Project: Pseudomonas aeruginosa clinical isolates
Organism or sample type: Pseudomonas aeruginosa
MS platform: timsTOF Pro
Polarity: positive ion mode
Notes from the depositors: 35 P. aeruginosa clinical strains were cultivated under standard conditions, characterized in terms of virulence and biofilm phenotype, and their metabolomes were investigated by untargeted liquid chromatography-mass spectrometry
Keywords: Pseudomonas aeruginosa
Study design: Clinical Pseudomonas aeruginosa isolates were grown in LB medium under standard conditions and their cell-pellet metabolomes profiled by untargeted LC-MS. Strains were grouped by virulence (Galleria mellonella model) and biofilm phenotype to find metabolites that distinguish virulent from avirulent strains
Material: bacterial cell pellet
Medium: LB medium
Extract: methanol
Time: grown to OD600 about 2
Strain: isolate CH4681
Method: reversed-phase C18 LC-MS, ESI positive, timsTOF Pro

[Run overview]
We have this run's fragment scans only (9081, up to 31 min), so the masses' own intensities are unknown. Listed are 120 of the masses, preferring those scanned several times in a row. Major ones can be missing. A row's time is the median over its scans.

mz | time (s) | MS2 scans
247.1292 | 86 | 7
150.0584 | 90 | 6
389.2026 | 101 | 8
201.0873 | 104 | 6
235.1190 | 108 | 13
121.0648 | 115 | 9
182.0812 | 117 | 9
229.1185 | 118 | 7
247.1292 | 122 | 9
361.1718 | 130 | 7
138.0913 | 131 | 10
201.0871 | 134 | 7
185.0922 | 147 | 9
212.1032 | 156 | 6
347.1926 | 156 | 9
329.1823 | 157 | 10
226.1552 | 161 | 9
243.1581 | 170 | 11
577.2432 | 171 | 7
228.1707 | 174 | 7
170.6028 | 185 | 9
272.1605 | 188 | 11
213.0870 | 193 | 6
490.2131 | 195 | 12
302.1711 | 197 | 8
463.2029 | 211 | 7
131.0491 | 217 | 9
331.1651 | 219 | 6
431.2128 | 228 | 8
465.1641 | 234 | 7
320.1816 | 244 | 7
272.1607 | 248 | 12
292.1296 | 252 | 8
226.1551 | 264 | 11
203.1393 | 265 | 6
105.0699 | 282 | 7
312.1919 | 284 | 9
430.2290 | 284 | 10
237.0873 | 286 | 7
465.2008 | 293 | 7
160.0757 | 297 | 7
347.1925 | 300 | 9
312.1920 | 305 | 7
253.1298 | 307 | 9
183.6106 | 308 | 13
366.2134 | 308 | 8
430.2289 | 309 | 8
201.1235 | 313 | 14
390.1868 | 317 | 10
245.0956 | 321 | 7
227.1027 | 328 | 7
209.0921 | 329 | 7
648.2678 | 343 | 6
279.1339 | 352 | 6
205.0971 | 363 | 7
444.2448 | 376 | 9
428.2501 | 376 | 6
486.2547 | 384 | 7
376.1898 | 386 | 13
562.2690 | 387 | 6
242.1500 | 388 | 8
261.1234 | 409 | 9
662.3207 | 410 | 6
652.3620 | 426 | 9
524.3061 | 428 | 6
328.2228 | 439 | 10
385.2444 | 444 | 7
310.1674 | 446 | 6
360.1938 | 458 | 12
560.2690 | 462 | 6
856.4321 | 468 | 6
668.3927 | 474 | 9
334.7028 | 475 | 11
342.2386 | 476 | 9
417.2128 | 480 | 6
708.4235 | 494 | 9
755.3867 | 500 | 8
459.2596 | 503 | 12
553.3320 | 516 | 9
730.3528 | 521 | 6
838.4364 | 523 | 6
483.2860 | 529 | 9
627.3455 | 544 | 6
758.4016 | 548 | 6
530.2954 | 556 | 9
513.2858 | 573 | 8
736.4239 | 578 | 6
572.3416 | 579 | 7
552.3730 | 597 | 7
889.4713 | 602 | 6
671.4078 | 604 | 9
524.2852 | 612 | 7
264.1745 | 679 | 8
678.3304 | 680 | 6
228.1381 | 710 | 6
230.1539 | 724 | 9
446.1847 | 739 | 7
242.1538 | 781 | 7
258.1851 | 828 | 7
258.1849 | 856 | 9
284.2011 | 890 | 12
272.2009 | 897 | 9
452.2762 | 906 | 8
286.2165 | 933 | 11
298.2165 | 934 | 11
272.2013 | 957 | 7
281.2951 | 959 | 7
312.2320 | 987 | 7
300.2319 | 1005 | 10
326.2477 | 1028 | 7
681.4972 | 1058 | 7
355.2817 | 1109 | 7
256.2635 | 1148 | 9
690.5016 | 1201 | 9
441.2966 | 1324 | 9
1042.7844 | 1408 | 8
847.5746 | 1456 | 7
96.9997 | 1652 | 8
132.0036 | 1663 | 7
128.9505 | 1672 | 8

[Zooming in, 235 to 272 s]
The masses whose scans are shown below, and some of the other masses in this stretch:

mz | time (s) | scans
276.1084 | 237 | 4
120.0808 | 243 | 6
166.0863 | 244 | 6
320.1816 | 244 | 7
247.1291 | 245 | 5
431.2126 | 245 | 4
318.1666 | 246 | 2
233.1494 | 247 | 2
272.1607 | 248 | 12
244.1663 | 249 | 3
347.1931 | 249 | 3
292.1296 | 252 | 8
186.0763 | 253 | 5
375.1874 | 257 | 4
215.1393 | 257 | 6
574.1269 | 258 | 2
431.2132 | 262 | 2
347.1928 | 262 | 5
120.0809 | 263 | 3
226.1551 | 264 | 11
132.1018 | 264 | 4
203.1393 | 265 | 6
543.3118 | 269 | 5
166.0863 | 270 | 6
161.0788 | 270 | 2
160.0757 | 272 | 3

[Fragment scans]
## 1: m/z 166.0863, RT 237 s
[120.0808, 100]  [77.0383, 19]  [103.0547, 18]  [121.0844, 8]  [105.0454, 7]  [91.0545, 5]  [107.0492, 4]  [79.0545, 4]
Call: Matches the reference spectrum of Phenylalanine. Formula C9H11NO2, ion [M+H]+, structure NC(Cc1ccccc1)C(=O)O. Class: Organic acids and derivatives > Carboxylic acids and derivatives.

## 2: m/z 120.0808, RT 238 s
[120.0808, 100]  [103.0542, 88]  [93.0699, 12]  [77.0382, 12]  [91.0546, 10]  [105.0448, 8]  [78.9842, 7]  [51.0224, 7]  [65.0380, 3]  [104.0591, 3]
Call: The ion is C8H10N+. May be an in-source fragment. (p = 1.00)

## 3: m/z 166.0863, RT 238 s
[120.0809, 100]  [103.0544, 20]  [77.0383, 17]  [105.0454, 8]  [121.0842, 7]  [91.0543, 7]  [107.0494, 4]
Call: Assigned ions: 120.0809 C8H10N+, 103.0544 C8H7+. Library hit: Phenylalanine; C9H11NO2; [M+H]+; NC(Cc1ccccc1)C(=O)O. (Organic acids and derivatives / Carboxylic acids and derivatives)

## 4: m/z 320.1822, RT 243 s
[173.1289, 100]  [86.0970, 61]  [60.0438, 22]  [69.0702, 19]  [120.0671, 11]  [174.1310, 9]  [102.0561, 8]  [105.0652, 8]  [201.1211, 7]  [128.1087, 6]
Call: Likely formula C13H25N3O6 ([M+H]+, ion C13H26N3O6+). (p = 0.94)

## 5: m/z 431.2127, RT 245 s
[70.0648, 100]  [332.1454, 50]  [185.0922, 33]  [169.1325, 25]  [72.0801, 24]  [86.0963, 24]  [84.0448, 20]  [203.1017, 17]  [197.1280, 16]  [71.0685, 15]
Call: Likely formula C18H30N4O8 ([M+H]+, ion C18H31N4O8+). (p = 0.94). Class: Polypeptides.
Candidates for C18H30N4O8 [M+H]+, with the chance of each: CC(C)C(N)C(=O)N1CCCC1C(=O)NC(CO)C(=O)NC(CCC(=O)O)C(=O)O (in silico): 20%; not listed: 80%

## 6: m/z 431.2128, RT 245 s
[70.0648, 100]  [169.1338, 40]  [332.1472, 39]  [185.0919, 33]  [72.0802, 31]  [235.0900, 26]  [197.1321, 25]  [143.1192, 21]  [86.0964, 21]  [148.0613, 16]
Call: Likely formula C18H30N4O8 ([M+H]+, ion C18H31N4O8+). (p = 0.95). Class: Polypeptides.
Candidates for C18H30N4O8 [M+H]+, with the chance of each: CC(C)C(N)C(=O)N1CCCC1C(=O)NC(CO)C(=O)NC(CCC(=O)O)C(=O)O (in silico): 20%; not listed: 80%

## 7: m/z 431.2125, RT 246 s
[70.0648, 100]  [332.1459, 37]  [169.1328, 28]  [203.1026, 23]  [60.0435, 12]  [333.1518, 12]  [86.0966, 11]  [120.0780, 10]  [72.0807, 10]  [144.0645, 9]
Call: Likely formula C18H30N4O8 ([M+H]+, ion C18H31N4O8+). (p = 0.95). Class: Polypeptides.
Candidates for C18H30N4O8 [M+H]+, with the chance of each: CC(C)C(N)C(=O)N1CCCC1C(=O)NC(CO)C(=O)NC(CCC(=O)O)C(=O)O (in silico): 20%; not listed: 80%

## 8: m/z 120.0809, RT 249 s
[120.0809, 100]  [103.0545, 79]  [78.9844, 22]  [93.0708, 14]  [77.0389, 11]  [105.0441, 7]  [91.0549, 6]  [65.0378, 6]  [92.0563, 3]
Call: Assigned ions: 103.0545 C8H7+, 93.0708 C7H9+, 77.0389 C6H5+. The ion is C8H10N+. May be an in-source fragment. (p = 1.00)

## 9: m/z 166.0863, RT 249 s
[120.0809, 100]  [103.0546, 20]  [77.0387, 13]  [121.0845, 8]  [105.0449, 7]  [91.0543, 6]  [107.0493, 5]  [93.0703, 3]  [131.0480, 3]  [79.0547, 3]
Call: Neutral formula C9H11NO2 ([M+H]+); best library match Phenylalanine, SMILES NC(Cc1ccccc1)C(=O)O. Belongs to Organic acids and derivatives > Carboxylic acids and derivatives.

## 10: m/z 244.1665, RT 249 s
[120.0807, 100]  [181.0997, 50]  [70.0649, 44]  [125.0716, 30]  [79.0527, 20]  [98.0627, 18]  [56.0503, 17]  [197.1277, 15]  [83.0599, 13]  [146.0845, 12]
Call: Best ion formula, uncertain: C11H22N3O3+. A better scan would help confirm this. (p = 0.60)

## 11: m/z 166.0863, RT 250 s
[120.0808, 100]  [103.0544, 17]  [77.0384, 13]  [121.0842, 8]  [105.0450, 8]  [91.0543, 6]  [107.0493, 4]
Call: The ion is C9H12NO2+. (p = 1.00) Class: Carboxylic acids and derivatives.

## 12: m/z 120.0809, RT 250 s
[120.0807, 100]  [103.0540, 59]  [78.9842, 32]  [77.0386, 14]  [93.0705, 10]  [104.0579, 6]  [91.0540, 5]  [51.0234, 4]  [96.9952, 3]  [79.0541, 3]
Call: The ion is C8H10N+. May be an in-source fragment. (p = 1.00)

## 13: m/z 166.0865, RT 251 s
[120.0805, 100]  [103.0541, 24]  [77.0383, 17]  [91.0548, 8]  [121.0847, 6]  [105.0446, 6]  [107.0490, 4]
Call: Peaks explained: 120.0805 C8H10N+, 103.0541 C8H7+. Best structure, with high confidence: Phenylalanine, NC(Cc1ccccc1)C(=O)O (C9H11NO2, [M+H]+). (p = 0.93). Class: Carboxylic acids and derivatives.
Candidates for C9H11NO2 [M+H]+, with the chance of each: Phenylalanine, NC(Cc1ccccc1)C(=O)O: 93%; not listed: 7%

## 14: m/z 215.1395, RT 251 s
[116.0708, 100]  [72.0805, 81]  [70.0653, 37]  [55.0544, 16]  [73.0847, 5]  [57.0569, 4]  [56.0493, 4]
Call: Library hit: Valylproline; C10H18N2O3; [M+H]+; CC(C)C(N)C(=O)N1CCCC1C(=O)O. Belongs to Organic acids and derivatives > Carboxylic acids and derivatives.

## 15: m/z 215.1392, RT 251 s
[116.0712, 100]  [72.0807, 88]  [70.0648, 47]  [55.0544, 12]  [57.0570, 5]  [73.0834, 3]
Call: Peaks explained: 116.0712 C5H10NO2+, 72.0807 C4H10N+, 70.0648 C4H8N+. C10H18N2O3, seen as [M+H]+. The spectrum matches Valylproline, CC(C)C(N)C(=O)N1CCCC1C(=O)O (MSI level 2). (Organic acids and derivatives / Carboxylic acids and derivatives)

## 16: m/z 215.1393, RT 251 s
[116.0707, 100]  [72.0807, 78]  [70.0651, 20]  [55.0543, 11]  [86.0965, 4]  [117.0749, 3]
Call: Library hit: Valylproline; C10H18N2O3; [M+H]+; CC(C)C(N)C(=O)N1CCCC1C(=O)O. (Organic acids and derivatives / Carboxylic acids and derivatives)

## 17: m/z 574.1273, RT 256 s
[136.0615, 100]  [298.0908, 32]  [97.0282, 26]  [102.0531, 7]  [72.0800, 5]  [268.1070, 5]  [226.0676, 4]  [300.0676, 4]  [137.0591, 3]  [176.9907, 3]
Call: Best ion formula, uncertain: C19H25N7O12P+. A better scan would help confirm this. (p = 0.90)

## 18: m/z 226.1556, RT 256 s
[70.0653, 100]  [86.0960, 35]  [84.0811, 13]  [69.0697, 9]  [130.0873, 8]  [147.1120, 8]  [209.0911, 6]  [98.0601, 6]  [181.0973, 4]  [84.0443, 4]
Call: The ion is C11H20N3O2+. (p = 0.98) Class: Carboxylic acids and derivatives.

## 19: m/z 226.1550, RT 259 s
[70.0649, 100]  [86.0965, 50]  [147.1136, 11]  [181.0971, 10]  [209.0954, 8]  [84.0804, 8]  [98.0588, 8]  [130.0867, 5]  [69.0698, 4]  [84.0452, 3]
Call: The ion is C11H20N3O2+. (p = 0.98) Class: Carboxylic acids and derivatives.

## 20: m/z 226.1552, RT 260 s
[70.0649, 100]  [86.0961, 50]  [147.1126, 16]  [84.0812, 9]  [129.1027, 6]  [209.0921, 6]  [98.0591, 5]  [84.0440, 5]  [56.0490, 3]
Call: Assigned ions: 86.0961 C5H12N+, 70.0649 C4H8N+. The ion is C11H20N3O2+. (p = 0.98) Class: Carboxylic acids and derivatives.

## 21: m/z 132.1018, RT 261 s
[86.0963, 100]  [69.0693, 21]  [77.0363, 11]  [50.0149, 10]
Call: Fragments: 86.0963 C5H12N+, 69.0693 C5H9+. Likely formula C6H13NO2 ([M+H]+, ion C6H14NO2+). (p = 0.98) Class: Carboxylic acids and derivatives.

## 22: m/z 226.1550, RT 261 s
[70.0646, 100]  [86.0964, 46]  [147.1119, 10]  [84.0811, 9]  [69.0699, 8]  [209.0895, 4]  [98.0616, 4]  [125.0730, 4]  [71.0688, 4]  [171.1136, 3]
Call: Assigned product ions: 147.1119 C6H15N2O2+, 86.0964 C5H12N+, 84.0811 C5H10N+, 70.0646 C4H8N+, 69.0699 C5H9+. The ion is C11H20N3O2+. (p = 0.98) Class: Carboxylic acids and derivatives.

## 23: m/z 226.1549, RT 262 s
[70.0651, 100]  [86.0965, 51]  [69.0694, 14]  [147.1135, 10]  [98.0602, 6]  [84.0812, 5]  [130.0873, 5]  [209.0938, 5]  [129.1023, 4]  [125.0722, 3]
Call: The ion is C11H20N3O2+. (p = 0.98) Class: Carboxylic acids and derivatives.

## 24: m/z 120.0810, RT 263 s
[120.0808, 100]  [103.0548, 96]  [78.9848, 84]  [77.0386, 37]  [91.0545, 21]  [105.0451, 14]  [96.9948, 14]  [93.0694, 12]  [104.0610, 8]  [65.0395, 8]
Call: The ion is C8H10N+. May be an in-source fragment. (p = 1.00)

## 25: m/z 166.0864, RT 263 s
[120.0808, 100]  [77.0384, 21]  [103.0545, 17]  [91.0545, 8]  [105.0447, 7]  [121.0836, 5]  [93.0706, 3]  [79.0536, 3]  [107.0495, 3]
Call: Assigned product ions: 120.0808 C8H10N+, 103.0545 C8H7+, 91.0545 C7H7+, 77.0384 C6H5+. Best structure, with high confidence: Phenylalanine, NC(Cc1ccccc1)C(=O)O (C9H11NO2, [M+H]+). (p = 0.93). Class: Carboxylic acids and derivatives.
Candidates for C9H11NO2 [M+H]+, with the chance of each: Phenylalanine, NC(Cc1ccccc1)C(=O)O: 93%; not listed: 7%

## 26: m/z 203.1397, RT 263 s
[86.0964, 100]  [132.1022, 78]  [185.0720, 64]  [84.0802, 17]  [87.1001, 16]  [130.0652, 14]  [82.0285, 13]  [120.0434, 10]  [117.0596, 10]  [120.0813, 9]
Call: Likely formula C9H18N2O3 ([M+H]+, ion C9H19N2O3+). (p = 0.96) Class: Carboxylic acids and derivatives.

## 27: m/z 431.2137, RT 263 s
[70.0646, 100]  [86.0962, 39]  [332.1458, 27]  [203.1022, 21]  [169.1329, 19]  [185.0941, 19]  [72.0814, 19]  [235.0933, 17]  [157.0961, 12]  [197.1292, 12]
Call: Assigned product ions: 332.1458 C13H22N3O7+, 203.1022 C8H15N2O4+, 169.1329 C9H17N2O+, 86.0962 C5H12N+, 72.0814 C4H10N+, 70.0646 C4H8N+. Likely formula C18H30N4O8 ([M+H]+, ion C18H31N4O8+). (p = 0.92). Class: Polypeptides.
Candidates for C18H30N4O8 [M+H]+, with the chance of each: CC(C)C(N)C(=O)N1CCCC1C(=O)NC(CO)C(=O)NC(CCC(=O)O)C(=O)O (in silico): 20%; not listed: 80%

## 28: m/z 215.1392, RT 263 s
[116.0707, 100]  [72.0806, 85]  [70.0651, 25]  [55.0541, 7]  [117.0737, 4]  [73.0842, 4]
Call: Neutral formula C10H18N2O3 ([M+H]+); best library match Valylproline, SMILES CC(C)C(N)C(=O)N1CCCC1C(=O)O. Belongs to Organic acids and derivatives > Carboxylic acids and derivatives.

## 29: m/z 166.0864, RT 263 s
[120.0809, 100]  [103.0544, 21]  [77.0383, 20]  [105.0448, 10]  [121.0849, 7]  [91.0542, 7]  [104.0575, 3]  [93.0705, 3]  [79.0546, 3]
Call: Best structure, with high confidence: Phenylalanine, NC(Cc1ccccc1)C(=O)O (C9H11NO2, [M+H]+). (p = 0.93). Class: Carboxylic acids and derivatives.
Candidates for C9H11NO2 [M+H]+, with the chance of each: Phenylalanine, NC(Cc1ccccc1)C(=O)O: 93%; not listed: 7%

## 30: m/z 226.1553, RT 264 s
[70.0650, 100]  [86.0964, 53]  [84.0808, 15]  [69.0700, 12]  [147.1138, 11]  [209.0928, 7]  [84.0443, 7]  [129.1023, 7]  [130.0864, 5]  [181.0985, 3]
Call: Peaks explained: 129.1023 C6H13N2O+, 86.0964 C5H12N+, 84.0808 C5H10N+, 84.0443 C4H6NO+, 70.0650 C4H8N+, 69.0700 C5H9+. The ion is C11H20N3O2+. (p = 0.98) Class: Carboxylic acids and derivatives.

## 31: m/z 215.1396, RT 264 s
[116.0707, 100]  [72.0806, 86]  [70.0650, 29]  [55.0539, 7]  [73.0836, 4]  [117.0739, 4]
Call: Peaks explained: 116.0707 C5H10NO2+, 72.0806 C4H10N+, 70.0650 C4H8N+, 55.0539 C4H7+. [M+H]+, C10H18N2O3, C(=O)(C(N)C(C)C)N1CCCC1C(=O)O, Valylproline [level 2]. Belongs to Organic acids and derivatives > Carboxylic acids and derivatives.

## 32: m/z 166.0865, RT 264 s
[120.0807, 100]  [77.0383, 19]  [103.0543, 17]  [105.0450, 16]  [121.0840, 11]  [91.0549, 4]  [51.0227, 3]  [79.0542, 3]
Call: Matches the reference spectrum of Phenylalanine. Formula C9H11NO2, ion [M+H]+, structure NC(Cc1ccccc1)C(=O)O. Class: Organic acids and derivatives / Carboxylic acids and derivatives.

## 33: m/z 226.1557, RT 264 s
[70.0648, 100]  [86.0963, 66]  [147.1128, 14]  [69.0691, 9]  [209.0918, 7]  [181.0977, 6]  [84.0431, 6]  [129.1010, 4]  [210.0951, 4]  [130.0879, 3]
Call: Peaks explained: 147.1128 C6H15N2O2+, 86.0963 C5H12N+, 70.0648 C4H8N+, 69.0691 C5H9+. The ion is C11H20N3O2+. (p = 0.98) Class: Carboxylic acids and derivatives.

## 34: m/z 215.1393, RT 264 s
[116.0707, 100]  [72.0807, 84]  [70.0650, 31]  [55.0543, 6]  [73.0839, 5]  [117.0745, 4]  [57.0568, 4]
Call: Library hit: Valylproline; C10H18N2O3; [M+H]+; CC(C)C(N)C(=O)N1CCCC1C(=O)O. Compound class: Organic acids and derivatives > Carboxylic acids and derivatives.

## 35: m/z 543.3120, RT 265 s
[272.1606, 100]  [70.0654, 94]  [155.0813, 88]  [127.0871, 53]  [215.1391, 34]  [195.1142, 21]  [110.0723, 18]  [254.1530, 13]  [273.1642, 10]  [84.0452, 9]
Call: The ion is C24H43N6O8+. (p = 0.99) Class: Polypeptides.

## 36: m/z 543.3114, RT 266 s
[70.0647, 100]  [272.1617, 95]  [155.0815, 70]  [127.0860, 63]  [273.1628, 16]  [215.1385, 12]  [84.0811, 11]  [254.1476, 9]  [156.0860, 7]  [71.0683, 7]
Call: Peaks explained: 215.1385 C10H19N2O3+, 155.0815 C7H11N2O2+, 127.0860 C6H11N2O+, 70.0647 C4H8N+. The ion is C24H43N6O8+. (p = 0.99) Class: Polypeptides.

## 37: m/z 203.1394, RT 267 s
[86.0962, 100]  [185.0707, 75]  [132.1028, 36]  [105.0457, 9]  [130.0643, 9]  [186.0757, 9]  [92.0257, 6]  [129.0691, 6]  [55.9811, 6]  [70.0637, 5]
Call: Likely formula C9H18N2O3 ([M+H]+, ion C9H19N2O3+). (p = 0.96) Class: Carboxylic acids and derivatives.

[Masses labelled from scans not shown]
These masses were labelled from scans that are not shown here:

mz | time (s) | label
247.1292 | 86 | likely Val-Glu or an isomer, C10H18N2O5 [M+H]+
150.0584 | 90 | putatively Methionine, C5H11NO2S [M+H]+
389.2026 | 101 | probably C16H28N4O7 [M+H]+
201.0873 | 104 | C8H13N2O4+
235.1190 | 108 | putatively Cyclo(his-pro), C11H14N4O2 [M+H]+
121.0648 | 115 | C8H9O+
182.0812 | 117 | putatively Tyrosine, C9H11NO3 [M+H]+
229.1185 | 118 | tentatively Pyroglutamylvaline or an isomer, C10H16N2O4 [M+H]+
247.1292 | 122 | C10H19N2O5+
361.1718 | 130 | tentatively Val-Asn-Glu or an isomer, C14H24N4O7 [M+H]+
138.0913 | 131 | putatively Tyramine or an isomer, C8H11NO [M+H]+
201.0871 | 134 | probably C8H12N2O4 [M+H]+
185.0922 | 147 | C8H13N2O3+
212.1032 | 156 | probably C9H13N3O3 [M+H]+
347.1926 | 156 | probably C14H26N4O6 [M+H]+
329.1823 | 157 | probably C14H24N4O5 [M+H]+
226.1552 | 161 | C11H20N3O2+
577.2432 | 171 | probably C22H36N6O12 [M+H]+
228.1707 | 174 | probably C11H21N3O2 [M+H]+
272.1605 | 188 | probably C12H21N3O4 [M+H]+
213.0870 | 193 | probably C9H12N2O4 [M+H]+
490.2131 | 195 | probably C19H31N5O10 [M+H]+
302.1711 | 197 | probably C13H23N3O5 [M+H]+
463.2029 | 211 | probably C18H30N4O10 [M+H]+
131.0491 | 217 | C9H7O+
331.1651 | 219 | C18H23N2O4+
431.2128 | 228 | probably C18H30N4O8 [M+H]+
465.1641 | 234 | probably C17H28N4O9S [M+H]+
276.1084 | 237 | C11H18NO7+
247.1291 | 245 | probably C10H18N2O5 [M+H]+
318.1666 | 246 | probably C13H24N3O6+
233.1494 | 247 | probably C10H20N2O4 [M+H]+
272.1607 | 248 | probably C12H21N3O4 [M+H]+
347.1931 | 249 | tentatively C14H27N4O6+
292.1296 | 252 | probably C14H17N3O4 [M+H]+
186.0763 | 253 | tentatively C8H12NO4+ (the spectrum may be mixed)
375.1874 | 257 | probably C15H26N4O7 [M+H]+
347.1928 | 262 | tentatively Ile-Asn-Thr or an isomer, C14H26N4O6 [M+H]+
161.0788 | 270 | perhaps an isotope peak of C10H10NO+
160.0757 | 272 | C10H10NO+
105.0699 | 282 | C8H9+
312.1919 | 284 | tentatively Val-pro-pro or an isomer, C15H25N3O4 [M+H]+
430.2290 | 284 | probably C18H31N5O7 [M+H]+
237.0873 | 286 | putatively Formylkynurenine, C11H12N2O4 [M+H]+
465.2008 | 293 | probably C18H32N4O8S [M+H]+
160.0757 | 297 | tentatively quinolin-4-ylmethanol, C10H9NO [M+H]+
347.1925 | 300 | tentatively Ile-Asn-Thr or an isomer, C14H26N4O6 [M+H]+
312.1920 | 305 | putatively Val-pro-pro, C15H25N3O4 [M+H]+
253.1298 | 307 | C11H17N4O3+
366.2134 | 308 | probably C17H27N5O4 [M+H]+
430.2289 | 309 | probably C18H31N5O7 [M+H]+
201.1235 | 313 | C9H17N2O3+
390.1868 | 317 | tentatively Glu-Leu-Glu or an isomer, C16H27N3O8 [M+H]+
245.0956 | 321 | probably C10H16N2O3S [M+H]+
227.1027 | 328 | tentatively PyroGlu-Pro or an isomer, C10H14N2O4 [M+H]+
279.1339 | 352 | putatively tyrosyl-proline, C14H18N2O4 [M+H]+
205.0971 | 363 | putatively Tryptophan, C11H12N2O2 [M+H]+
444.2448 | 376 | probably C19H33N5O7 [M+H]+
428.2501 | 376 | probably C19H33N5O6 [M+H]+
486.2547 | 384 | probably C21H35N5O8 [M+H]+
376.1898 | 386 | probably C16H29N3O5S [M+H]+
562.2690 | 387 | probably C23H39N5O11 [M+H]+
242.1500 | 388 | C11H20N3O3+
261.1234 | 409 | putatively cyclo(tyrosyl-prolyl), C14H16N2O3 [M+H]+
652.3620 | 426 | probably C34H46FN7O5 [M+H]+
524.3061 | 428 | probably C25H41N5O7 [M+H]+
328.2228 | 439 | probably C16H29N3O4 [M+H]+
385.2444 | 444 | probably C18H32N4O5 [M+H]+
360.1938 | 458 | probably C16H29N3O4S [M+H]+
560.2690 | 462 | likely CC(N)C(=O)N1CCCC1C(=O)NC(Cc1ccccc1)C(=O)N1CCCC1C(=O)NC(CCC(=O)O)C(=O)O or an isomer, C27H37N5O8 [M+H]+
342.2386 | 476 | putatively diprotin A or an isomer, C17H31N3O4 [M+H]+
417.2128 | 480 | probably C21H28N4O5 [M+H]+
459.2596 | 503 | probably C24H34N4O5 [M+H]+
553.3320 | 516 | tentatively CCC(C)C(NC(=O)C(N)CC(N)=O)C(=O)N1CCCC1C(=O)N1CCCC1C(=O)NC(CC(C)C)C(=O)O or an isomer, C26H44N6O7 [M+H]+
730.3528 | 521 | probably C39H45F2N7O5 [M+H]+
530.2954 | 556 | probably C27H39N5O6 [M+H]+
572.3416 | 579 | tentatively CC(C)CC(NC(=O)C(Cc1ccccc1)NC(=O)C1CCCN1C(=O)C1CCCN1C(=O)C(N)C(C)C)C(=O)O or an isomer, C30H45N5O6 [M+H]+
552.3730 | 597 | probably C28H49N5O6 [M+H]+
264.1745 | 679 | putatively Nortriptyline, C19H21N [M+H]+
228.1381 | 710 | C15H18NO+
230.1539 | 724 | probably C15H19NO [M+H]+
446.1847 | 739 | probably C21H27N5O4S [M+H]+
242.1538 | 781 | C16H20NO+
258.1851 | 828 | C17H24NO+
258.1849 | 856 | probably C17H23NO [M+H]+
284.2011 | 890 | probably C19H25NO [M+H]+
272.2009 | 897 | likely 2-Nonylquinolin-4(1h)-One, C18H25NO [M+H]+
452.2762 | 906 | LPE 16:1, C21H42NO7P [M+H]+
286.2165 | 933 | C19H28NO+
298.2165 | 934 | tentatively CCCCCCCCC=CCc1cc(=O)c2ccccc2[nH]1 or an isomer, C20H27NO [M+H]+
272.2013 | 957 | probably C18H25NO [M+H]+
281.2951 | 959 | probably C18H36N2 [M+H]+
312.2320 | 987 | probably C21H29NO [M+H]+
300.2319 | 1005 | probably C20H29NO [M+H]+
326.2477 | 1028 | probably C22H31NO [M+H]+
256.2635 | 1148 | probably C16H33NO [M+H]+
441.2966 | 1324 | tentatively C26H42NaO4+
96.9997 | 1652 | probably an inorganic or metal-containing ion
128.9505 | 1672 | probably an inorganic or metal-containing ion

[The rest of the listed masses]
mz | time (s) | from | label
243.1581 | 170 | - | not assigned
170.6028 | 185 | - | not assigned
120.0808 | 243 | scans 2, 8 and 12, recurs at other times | C8H10N+ (perhaps background, or a peak's tail)
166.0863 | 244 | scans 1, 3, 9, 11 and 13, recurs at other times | putatively Phenylalanine, C9H11NO2 [M+H]+ (perhaps background, or a peak's tail)
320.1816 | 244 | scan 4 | probably C13H25N3O6 [M+H]+
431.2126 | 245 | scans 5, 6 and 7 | probably C18H30N4O8 [M+H]+
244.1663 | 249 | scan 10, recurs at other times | tentatively C11H22N3O3+ (perhaps background, or a peak's tail)
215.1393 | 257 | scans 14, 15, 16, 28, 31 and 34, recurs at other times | putatively Valylproline, C10H18N2O3 [M+H]+ (perhaps background, or a peak's tail)
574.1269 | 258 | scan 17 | tentatively C19H25N7O12P+
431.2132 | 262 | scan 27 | probably C18H30N4O8 [M+H]+
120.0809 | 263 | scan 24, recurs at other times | C8H10N+ (perhaps background, or a peak's tail)
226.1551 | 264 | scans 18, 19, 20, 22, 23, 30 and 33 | C11H20N3O2+
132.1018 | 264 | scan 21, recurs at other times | probably C6H13NO2 [M+H]+ (perhaps background, or a peak's tail)
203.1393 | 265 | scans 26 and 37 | probably C9H18N2O3 [M+H]+
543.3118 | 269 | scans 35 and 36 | C24H43N6O8+
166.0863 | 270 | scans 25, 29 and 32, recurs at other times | Phenylalanine, C9H11NO2 [M+H]+ (perhaps background, or a peak's tail)
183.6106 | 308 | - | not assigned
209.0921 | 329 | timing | probably [M+H-H2O]+ of the molecule that gives 227.1027 (tentatively PyroGlu-Pro or an isomer)
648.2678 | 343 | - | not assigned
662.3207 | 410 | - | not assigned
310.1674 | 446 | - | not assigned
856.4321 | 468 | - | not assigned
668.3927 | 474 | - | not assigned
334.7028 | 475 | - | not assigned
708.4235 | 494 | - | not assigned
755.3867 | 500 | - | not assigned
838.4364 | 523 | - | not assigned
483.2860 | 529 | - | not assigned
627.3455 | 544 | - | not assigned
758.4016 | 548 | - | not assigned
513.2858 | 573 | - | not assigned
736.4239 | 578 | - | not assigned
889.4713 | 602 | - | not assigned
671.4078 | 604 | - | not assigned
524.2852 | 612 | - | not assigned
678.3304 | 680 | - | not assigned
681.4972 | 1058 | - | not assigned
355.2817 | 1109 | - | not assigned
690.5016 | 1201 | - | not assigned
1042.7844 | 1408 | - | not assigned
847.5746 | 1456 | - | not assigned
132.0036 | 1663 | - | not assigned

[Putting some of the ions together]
- At 328 s, 2 masses probably come from one molecule, tentatively PyroGlu-Pro or an isomer (C10H14N2O4): 227.1027 [M+H]+ and 209.0921 [M+H-H2O]+.